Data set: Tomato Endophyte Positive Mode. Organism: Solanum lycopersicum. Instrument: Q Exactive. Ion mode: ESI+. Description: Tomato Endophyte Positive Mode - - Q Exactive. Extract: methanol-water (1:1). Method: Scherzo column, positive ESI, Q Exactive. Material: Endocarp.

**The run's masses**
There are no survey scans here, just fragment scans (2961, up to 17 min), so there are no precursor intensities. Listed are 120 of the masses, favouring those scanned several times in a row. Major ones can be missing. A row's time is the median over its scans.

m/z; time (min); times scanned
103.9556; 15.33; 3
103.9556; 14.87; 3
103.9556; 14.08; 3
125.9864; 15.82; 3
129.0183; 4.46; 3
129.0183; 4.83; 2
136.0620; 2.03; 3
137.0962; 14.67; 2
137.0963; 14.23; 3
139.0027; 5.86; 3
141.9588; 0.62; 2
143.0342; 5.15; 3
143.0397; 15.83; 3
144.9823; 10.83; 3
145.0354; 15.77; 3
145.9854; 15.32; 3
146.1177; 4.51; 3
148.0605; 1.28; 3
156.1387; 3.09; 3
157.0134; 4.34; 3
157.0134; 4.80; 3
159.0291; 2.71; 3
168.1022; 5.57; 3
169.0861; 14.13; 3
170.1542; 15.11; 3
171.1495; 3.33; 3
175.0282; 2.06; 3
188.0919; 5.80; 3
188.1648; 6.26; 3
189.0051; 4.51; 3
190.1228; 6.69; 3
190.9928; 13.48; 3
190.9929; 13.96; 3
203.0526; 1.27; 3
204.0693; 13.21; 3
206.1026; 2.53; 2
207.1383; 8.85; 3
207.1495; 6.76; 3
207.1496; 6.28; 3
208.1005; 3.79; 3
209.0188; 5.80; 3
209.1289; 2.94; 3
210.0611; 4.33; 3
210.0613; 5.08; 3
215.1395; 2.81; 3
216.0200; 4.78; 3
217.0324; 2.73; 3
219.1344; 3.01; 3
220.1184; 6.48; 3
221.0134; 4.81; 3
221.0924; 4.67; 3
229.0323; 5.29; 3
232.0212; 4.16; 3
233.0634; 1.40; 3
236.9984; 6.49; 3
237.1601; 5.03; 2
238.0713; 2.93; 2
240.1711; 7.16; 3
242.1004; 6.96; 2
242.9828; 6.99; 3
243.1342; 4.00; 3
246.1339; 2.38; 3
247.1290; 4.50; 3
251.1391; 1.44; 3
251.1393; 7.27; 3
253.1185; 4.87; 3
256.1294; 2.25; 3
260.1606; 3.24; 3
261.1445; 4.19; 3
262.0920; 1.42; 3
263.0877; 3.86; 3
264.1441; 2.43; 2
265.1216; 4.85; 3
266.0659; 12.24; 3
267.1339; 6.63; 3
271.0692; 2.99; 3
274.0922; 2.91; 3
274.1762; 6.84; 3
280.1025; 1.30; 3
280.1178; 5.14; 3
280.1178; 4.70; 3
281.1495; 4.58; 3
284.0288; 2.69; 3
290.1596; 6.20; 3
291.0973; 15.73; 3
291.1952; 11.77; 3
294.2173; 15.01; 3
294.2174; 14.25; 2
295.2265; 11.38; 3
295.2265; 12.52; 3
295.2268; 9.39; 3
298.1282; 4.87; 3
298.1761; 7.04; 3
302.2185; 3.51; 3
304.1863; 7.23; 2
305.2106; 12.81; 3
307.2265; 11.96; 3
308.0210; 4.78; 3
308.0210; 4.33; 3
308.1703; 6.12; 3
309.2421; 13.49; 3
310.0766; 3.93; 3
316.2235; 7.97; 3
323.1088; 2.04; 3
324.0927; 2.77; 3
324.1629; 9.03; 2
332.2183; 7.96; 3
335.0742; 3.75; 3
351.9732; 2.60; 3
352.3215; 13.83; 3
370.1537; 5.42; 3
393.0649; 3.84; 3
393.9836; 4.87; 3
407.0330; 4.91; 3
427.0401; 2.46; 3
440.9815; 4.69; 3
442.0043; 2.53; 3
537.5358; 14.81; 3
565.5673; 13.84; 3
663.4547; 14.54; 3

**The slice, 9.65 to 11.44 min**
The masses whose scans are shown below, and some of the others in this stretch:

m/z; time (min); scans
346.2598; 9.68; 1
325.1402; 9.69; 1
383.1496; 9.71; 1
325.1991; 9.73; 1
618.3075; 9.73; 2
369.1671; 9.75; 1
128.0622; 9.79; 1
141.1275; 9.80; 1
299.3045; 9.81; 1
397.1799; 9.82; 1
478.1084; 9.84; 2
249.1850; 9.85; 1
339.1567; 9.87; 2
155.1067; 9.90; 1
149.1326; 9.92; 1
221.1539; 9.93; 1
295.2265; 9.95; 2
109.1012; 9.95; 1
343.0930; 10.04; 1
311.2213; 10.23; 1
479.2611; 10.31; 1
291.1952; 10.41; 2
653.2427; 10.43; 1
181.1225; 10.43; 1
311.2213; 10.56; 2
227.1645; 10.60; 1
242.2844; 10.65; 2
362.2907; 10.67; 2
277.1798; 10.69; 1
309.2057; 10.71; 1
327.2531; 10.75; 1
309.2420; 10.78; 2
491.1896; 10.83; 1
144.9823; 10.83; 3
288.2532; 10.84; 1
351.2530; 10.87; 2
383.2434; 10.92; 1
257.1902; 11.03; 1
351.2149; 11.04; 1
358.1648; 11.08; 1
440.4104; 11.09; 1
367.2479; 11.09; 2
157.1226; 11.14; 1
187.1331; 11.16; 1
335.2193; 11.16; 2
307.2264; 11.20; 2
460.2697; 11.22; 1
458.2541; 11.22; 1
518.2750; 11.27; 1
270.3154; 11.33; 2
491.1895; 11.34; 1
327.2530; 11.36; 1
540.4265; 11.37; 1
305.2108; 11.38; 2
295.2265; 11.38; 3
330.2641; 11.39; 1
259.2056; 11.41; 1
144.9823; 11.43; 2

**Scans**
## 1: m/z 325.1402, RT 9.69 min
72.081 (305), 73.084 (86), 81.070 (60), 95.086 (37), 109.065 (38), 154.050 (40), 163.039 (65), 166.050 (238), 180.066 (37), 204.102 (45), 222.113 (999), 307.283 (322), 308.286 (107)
Likely formula C15H20N2O6 ([M+H]+, ion C15H21N2O6+). Confidence 0.89. Class: Carboxylic acids and derivatives.
Peaks: 72.081 = C4H10N+; 81.070 = C6H9+; 154.050 = C7H8NO3+; 163.039 = C9H7O3+; 166.050 = C8H8NO3+; 204.102 = C12H14NO2+; 222.113 = C12H16NO3+

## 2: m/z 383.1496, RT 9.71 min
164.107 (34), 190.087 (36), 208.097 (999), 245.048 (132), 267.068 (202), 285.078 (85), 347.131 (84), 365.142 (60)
Not annotated.

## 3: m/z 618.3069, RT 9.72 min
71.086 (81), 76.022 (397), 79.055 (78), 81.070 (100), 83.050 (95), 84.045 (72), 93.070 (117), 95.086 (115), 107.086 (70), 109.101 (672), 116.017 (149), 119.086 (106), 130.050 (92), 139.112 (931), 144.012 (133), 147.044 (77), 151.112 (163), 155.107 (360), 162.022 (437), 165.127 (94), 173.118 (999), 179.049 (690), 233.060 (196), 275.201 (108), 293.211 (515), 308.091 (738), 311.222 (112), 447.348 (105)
Likely formula C28H47N3O10S ([M+H]+, ion C28H48N3O10S+). Confidence 0.71. Class: Carboxylic acids and derivatives.
Peaks: 71.086 = C5H11+; 76.022 = C2H6NS+; 79.055 = C6H7+; 81.070 = C6H9+; 83.050 = C5H7O+; 84.045 = C4H6NO+; 93.070 = C7H9+; 95.086 = C7H11+; 107.086 = C8H11+; 109.101 = C8H13+; 116.017 = C4H6NOS+; 119.086 = C9H11+; 130.050 = C5H8NO3+; 139.112 = C9H15O+; 144.012 = C5H6NO2S+; 147.044 = C9H7O2+; 151.112 = C10H15O+; 155.107 = C9H15O2+; 162.022 = C5H8NO3S+; 165.127 = C11H17O+; 173.118 = C9H17O3+; 275.201 = C18H27O2+; 293.211 = C18H29O3+; 311.222 = C18H31O4+; 447.348 = C26H45N3O3+•

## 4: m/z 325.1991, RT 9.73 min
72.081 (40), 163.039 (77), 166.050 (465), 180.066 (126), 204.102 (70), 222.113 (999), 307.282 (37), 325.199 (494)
Composition C16H30NaO5+; not identified further. A better scan would help confirm this. Much of the strong signal is not assigned to this ion.

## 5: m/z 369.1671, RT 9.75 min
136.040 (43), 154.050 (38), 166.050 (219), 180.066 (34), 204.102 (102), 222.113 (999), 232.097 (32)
No annotation.

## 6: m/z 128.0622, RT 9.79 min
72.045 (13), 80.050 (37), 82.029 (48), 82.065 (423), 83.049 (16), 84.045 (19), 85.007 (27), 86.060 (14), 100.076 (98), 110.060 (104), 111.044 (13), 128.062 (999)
Unknown.

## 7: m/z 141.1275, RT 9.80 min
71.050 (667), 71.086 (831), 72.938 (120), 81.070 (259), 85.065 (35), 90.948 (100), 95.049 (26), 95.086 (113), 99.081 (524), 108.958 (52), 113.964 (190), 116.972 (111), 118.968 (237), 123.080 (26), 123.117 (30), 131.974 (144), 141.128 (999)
Likely formula C9H16O ([M+H]+, ion C9H17O+). Confidence 0.73.
Peaks: 71.050 = C4H7O+ loss of C5H10; 71.086 = C5H11+ loss of C4H6O; 81.070 = C6H9+ loss of C3H8O; 85.065 = C5H9O+ loss of C4H8; 95.086 = C7H11+ loss of C2H6O; 99.081 = C6H11O+ loss of C3H6; 141.128 = precursor
Ranked candidates for C9H16O [M+H]+: 1-Nonen-4-one, C=CCC(=O)CCCCC 10%; none of these 90%

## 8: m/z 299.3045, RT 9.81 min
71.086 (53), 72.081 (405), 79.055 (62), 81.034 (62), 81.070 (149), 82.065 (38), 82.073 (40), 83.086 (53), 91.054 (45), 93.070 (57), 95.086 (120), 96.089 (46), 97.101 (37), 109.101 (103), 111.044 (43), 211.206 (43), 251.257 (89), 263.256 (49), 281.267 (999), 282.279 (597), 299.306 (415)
Composition C18H39N2O+; not identified further. Confidence 1.00. Class: Fatty Acyls.
Peaks: 71.086 = C5H11+; 72.081 = C4H10N+; 79.055 = C6H7+; 81.034 = C5H5O+; 81.070 = C6H9+; 83.086 = C6H11+; 91.054 = C7H7+; 93.070 = C7H9+; 95.086 = C7H11+; 109.101 = C8H13+; 211.206 = C14H27O+ loss of C4H12N2; 282.279 = C18H36NO+ loss of NH3; 299.306 = precursor

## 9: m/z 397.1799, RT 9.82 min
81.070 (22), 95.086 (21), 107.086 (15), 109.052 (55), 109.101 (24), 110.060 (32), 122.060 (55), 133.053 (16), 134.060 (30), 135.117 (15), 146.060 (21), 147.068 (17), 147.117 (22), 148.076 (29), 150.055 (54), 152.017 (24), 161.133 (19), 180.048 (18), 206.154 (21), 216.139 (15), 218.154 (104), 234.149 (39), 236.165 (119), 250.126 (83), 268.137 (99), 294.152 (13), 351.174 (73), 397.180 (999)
Ranked ion formulas (unconfirmed): C19H29N2O5S+ 0.82. Top candidate: [M+H]+ of C19H28N2O5S. Assuming C19H29N2O5S+: assigned ions: 351.174 C18H27N2O3S+, 294.152 C16H24NO2S+, 268.137 C14H22NO2S+, 250.126 C14H20NOS+, 236.165 C14H22NO2+, 234.149 C14H20NO2+, 218.154 C14H20NO+, 216.139 C14H18NO+, 206.154 C13H20NO+, 180.048 C9H10NOS+, 161.133 C12H17+, 152.017 C7H6NOS+, 150.055 C8H8NO2+, 148.076 C9H10NO+, 147.117 C11H15+, 146.060 C9H8NO+, 135.117 C10H15+, 134.060 C8H8NO+, 122.060 C7H8NO+, 110.060 C6H8NO+, 109.101 C8H13+, 107.086 C8H11+, 95.086 C7H11+, 81.070 C6H9+. Precursor loses CH2O2 to 351.174, C5H7NO3 to 268.137.

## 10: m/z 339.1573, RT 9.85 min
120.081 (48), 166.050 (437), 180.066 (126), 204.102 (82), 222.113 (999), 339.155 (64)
Likely formula C16H22N2O6 ([M+H]+, ion C16H23N2O6+). Confidence 0.74.
Peaks: 120.081 = C8H10N+; 166.050 = C8H8NO3+; 180.066 = C9H10NO3+; 204.102 = C12H14NO2+; 222.113 = C12H16NO3+; 339.155 = precursor
Ranked candidates for C16H22N2O6 [M+H]+: CC(C)CC(Nc1cc(C(=O)O)ccc1O)C(=O)NC(C)C(=O)O (in silico) 15%; none of these 85%

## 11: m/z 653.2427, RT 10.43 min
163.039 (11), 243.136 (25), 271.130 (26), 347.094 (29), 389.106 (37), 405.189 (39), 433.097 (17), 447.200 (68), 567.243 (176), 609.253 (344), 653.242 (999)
Ion formula probably C29H42NaO15+. Confidence 0.65.
Peaks: 243.136 = C14H20NaO2+; 271.130 = C15H20NaO3+; 347.094 = C12H20NaO10+; 389.106 = C14H22NaO11+; 405.189 = C20H30NaO7+; 447.200 = C22H32NaO8+; 567.243 = C26H40NaO12+ loss of C3H2O3; 609.253 = C28H42NaO13+ loss of CO2; 653.242 = precursor

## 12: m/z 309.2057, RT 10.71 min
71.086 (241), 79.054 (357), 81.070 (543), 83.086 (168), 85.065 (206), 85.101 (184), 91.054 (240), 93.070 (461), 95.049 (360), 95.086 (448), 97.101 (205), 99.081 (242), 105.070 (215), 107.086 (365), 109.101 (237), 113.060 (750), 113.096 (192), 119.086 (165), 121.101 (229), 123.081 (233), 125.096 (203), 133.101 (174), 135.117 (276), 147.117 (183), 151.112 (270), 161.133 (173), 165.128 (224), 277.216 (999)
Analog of FA 18:3;O; mass difference +13.9793, +O -H2. So [M+H]+ of C18H28O4. Most simply CH2 oxidized to a carbonyl, position undetermined. The formula is firmer than the structure.
Peaks: 71.086 = C5H11+; 79.054 = C6H7+; 81.070 = C6H9+; 83.086 = C6H11+; 85.065 = C5H9O+; 85.101 = C6H13+; 91.054 = C7H7+; 93.070 = C7H9+; 95.049 = C6H7O+; 95.086 = C7H11+; 97.101 = C7H13+; 99.081 = C6H11O+; 105.070 = C8H9+; 107.086 = C8H11+; 109.101 = C8H13+; 113.060 = C6H9O2+; 113.096 = C7H13O+; 119.086 = C9H11+; 121.101 = C9H13+; 123.081 = C8H11O+; 125.096 = C8H13O+; 133.101 = C10H13+; 135.117 = C10H15+; 147.117 = C11H15+; 151.112 = C10H15O+; 161.133 = C12H17+; 165.128 = C11H17O+

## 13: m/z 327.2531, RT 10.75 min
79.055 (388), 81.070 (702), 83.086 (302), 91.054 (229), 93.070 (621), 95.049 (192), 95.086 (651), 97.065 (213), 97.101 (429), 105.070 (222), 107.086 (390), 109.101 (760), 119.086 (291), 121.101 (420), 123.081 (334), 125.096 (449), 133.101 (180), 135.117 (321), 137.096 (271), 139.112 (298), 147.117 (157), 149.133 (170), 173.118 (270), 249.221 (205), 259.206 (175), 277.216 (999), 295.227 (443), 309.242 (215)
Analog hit: methyl (2E,6E,10R)-10,11-dihydroxy-3,7,11-trimethyldodeca-2,6-dienoate | COC(=O)C=C(C)CCC=C(C)CCC(O)C(C)(C)O | [M+H]+ | delta +42.0470 | +C3H6. Likely C19H34O4, observed as [M+H]+. The link is tentative.
Peaks: 79.055 = C6H7+; 81.070 = C6H9+; 83.086 = C6H11+; 91.054 = C7H7+; 93.070 = C7H9+; 95.049 = C6H7O+; 95.086 = C7H11+; 97.101 = C7H13+; 105.070 = C8H9+; 107.086 = C8H11+; 109.101 = C8H13+; 119.086 = C9H11+; 121.101 = C9H13+; 123.081 = C8H11O+; 125.096 = C8H13O+; 133.101 = C10H13+; 135.117 = C10H15+; 137.096 = C9H13O+; 147.117 = C11H15+; 149.133 = C11H17+; 249.221 = C17H29O+ loss of C2H6O3; 259.206 = C18H27O+; 277.216 = C18H29O2+; 295.227 = C18H31O3+ loss of CH4O; 309.242 = C19H33O3+ loss of H2O

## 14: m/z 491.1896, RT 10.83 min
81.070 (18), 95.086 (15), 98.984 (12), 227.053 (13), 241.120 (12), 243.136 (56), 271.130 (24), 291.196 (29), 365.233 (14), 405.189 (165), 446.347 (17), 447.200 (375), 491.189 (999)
Likely formula C23H32O10 ([M+Na]+, ion C23H32NaO10+). Confidence 0.87.
Peaks: 81.070 = C6H9+; 243.136 = C14H20NaO2+; 271.130 = C15H20NaO3+; 291.196 = C18H27O3+; 405.189 = C20H30NaO7+ loss of C3H2O3; 447.200 = C22H32NaO8+ loss of CO2; 491.189 = precursor

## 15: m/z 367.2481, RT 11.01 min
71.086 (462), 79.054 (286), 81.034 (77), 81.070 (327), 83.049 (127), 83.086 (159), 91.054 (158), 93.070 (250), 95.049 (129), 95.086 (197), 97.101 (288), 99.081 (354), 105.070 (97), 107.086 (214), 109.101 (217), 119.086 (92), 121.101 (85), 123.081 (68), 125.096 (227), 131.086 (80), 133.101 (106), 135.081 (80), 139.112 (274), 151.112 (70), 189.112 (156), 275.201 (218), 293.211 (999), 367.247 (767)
Ion formula probably C21H35O5+. Confidence 0.85.
Peaks: 71.086 = C5H11+; 79.054 = C6H7+; 81.034 = C5H5O+; 81.070 = C6H9+; 83.049 = C5H7O+; 83.086 = C6H11+; 91.054 = C7H7+; 93.070 = C7H9+; 95.049 = C6H7O+; 95.086 = C7H11+; 97.101 = C7H13+; 99.081 = C6H11O+; 105.070 = C8H9+; 107.086 = C8H11+; 109.101 = C8H13+; 119.086 = C9H11+; 121.101 = C9H13+; 123.081 = C8H11O+; 125.096 = C8H13O+; 131.086 = C10H11+; 133.101 = C10H13+; 135.081 = C9H11O+; 139.112 = C9H15O+; 151.112 = C10H15O+; 189.112 = C9H17O4+; 275.201 = C18H27O2+ loss of C3H8O3; 293.211 = C18H29O3+ loss of C3H6O2; 367.247 = precursor

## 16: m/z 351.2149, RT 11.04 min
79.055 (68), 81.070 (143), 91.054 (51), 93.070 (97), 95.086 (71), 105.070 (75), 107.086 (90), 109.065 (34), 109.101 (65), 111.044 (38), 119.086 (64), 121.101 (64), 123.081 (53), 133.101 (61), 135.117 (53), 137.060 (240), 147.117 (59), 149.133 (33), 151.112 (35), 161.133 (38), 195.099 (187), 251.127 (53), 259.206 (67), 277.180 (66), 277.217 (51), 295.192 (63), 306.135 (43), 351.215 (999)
Composition C18H32NaO5+; not identified further. This ion alone may not settle the call. Confidence 0.93.
Peaks: 79.055 = C6H7+; 81.070 = C6H9+; 91.054 = C7H7+; 93.070 = C7H9+; 95.086 = C7H11+; 105.070 = C8H9+; 107.086 = C8H11+; 109.065 = C7H9O+; 109.101 = C8H13+; 111.044 = C6H7O2+; 119.086 = C9H11+; 121.101 = C9H13+; 123.081 = C8H11O+; 133.101 = C10H13+; 135.117 = C10H15+; 137.060 = C8H9O2+; 147.117 = C11H15+; 149.133 = C11H17+; 151.112 = C10H15O+; 161.133 = C12H17+; 195.099 = C9H16NaO3+; 251.127 = C12H20NaO4+; 259.206 = C18H27O+; 277.180 = C17H25O3+; 277.217 = C18H29O2+; 295.192 = C17H27O4+; 351.215 = precursor

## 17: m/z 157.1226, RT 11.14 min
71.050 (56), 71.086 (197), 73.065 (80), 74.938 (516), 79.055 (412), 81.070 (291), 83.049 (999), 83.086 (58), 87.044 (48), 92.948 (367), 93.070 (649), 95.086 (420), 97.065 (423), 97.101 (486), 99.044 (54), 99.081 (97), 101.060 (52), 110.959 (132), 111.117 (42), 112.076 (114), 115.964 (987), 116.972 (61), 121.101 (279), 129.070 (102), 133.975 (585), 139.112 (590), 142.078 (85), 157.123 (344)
Likely formula C9H16O2 ([M+H]+, ion C9H17O2+). Confidence 0.94.
Peaks: 71.050 = C4H7O+ loss of C5H10O; 71.086 = C5H11+ loss of C4H6O2; 73.065 = C4H9O+ loss of C5H8O; 79.055 = C6H7+; 81.070 = C6H9+ loss of C3H8O2; 83.049 = C5H7O+ loss of C4H10O; 83.086 = C6H11+ loss of C3H6O2; 87.044 = C4H7O2+ loss of C5H10; 93.070 = C7H9+; 95.086 = C7H11+ loss of C2H6O2; 97.065 = C6H9O+ loss of C3H8O; 97.101 = C7H13+ loss of C2H4O2; 99.044 = C5H7O2+ loss of C4H10; 99.081 = C6H11O+ loss of C3H6O; 101.060 = C5H9O2+ loss of C4H8; 111.117 = C8H15+ loss of CH2O2; 121.101 = C9H13+ loss of 2 H2O; 139.112 = C9H15O+ loss of H2O; 157.123 = precursor

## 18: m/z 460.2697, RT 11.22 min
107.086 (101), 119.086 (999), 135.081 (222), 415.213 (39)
The ion is best explained as C26H38NO6+.
Peaks: 107.086 = C8H11+; 119.086 = C9H11+; 135.081 = C9H11O+

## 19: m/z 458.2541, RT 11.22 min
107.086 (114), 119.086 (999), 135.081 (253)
The ion is best explained as C26H36NO6+.
Peaks: 107.086 = C8H11+; 119.086 = C9H11+; 135.081 = C9H11O+

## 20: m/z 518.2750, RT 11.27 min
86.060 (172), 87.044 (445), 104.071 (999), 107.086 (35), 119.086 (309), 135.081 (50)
Ranked ion formulas (unconfirmed): C28H40NO8+ 0.87. Assuming C28H40NO8+: fragment formulas: 135.081 C9H11O+, 119.086 C9H11+, 87.044 C4H7O2+.

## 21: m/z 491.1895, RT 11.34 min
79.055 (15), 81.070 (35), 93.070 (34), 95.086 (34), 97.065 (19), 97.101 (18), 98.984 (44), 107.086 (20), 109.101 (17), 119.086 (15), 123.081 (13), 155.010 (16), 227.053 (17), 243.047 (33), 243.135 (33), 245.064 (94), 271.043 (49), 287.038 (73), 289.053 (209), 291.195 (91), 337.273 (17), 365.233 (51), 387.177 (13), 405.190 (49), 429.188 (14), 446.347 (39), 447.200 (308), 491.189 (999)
Likely formula C23H32O10 ([M+Na]+, ion C23H32NaO10+). Confidence 0.94.
Peaks: 79.055 = C6H7+; 81.070 = C6H9+; 93.070 = C7H9+; 95.086 = C7H11+; 97.065 = C6H9O+; 97.101 = C7H13+; 107.086 = C8H11+; 109.101 = C8H13+; 119.086 = C9H11+; 123.081 = C8H11O+; 227.053 = C8H12NaO6+; 243.047 = C8H12NaO7+; 243.135 = C14H20NaO2+; 245.064 = C8H14NaO7+; 271.043 = C9H12NaO8+; 287.038 = C9H12NaO9+; 289.053 = C9H14NaO9+; 291.195 = C18H27O3+; 387.177 = C20H28NaO6+; 405.190 = C20H30NaO7+ loss of C3H2O3; 429.188 = C22H30NaO7+ loss of CH2O3; 447.200 = C22H32NaO8+ loss of CO2; 491.189 = precursor

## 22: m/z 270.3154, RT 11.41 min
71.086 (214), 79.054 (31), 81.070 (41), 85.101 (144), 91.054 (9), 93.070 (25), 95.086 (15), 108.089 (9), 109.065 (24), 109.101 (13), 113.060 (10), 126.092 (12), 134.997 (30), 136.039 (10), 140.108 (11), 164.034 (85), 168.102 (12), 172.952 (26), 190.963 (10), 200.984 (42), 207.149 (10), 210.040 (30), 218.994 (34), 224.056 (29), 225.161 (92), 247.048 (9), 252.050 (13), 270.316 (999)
Composition C18H40N+; not identified further.

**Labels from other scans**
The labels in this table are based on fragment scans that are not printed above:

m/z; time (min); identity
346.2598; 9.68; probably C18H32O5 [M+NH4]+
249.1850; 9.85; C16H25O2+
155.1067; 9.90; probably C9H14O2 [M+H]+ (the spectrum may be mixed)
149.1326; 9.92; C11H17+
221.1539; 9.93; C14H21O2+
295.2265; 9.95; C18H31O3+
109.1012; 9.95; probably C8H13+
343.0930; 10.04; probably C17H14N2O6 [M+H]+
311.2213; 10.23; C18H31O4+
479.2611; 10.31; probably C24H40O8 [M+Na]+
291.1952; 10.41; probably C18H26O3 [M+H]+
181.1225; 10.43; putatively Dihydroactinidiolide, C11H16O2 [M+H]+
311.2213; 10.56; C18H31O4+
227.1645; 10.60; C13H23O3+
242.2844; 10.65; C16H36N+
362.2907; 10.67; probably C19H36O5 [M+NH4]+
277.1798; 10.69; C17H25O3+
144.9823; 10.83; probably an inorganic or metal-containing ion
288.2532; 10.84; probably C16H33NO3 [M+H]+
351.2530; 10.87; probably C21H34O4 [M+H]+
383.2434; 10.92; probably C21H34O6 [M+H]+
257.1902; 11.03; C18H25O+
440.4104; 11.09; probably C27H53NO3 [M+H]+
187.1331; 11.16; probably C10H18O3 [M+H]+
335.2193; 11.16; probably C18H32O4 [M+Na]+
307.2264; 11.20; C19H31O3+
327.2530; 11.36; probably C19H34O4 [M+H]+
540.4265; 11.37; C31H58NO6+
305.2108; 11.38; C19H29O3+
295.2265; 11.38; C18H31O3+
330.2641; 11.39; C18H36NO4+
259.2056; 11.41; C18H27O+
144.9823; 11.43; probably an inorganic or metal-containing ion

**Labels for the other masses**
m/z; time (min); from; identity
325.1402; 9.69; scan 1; probably C15H20N2O6 [M+H]+
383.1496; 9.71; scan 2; not assigned
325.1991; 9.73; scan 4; probably C16H30NaO5+ (the spectrum may be mixed)
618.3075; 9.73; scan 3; probably C28H47N3O10S [M+H]+
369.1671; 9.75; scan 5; not assigned
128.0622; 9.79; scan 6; not assigned
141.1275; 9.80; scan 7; probably C9H16O [M+H]+
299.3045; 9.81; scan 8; C18H39N2O+
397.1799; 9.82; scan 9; not assigned
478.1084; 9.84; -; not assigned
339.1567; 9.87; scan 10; probably C16H22N2O6 [M+H]+
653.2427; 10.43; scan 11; tentatively C29H42NaO15+
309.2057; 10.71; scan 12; probably C18H28O4 [M+H]+
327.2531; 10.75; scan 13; probably C19H34O4 [M+H]+
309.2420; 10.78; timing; probably [M+H-H2O]+ of the molecule that gives 327.2531 (C19H34O4)
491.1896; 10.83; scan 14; probably C23H32O10 [M+Na]+
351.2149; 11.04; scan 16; probably C18H32NaO5+
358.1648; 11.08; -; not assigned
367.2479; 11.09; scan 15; tentatively C21H35O5+
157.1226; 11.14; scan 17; probably C9H16O2 [M+H]+
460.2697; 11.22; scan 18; C26H38NO6+
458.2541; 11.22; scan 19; C26H36NO6+
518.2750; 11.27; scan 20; not assigned
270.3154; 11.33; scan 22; probably C18H40N+
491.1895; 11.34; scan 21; probably C23H32O10 [M+Na]+

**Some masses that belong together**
- At 10.75 min, 2 masses probably come from one molecule, C19H34O4: 327.2531 [M+H]+ and 309.2420 [M+H-H2O]+.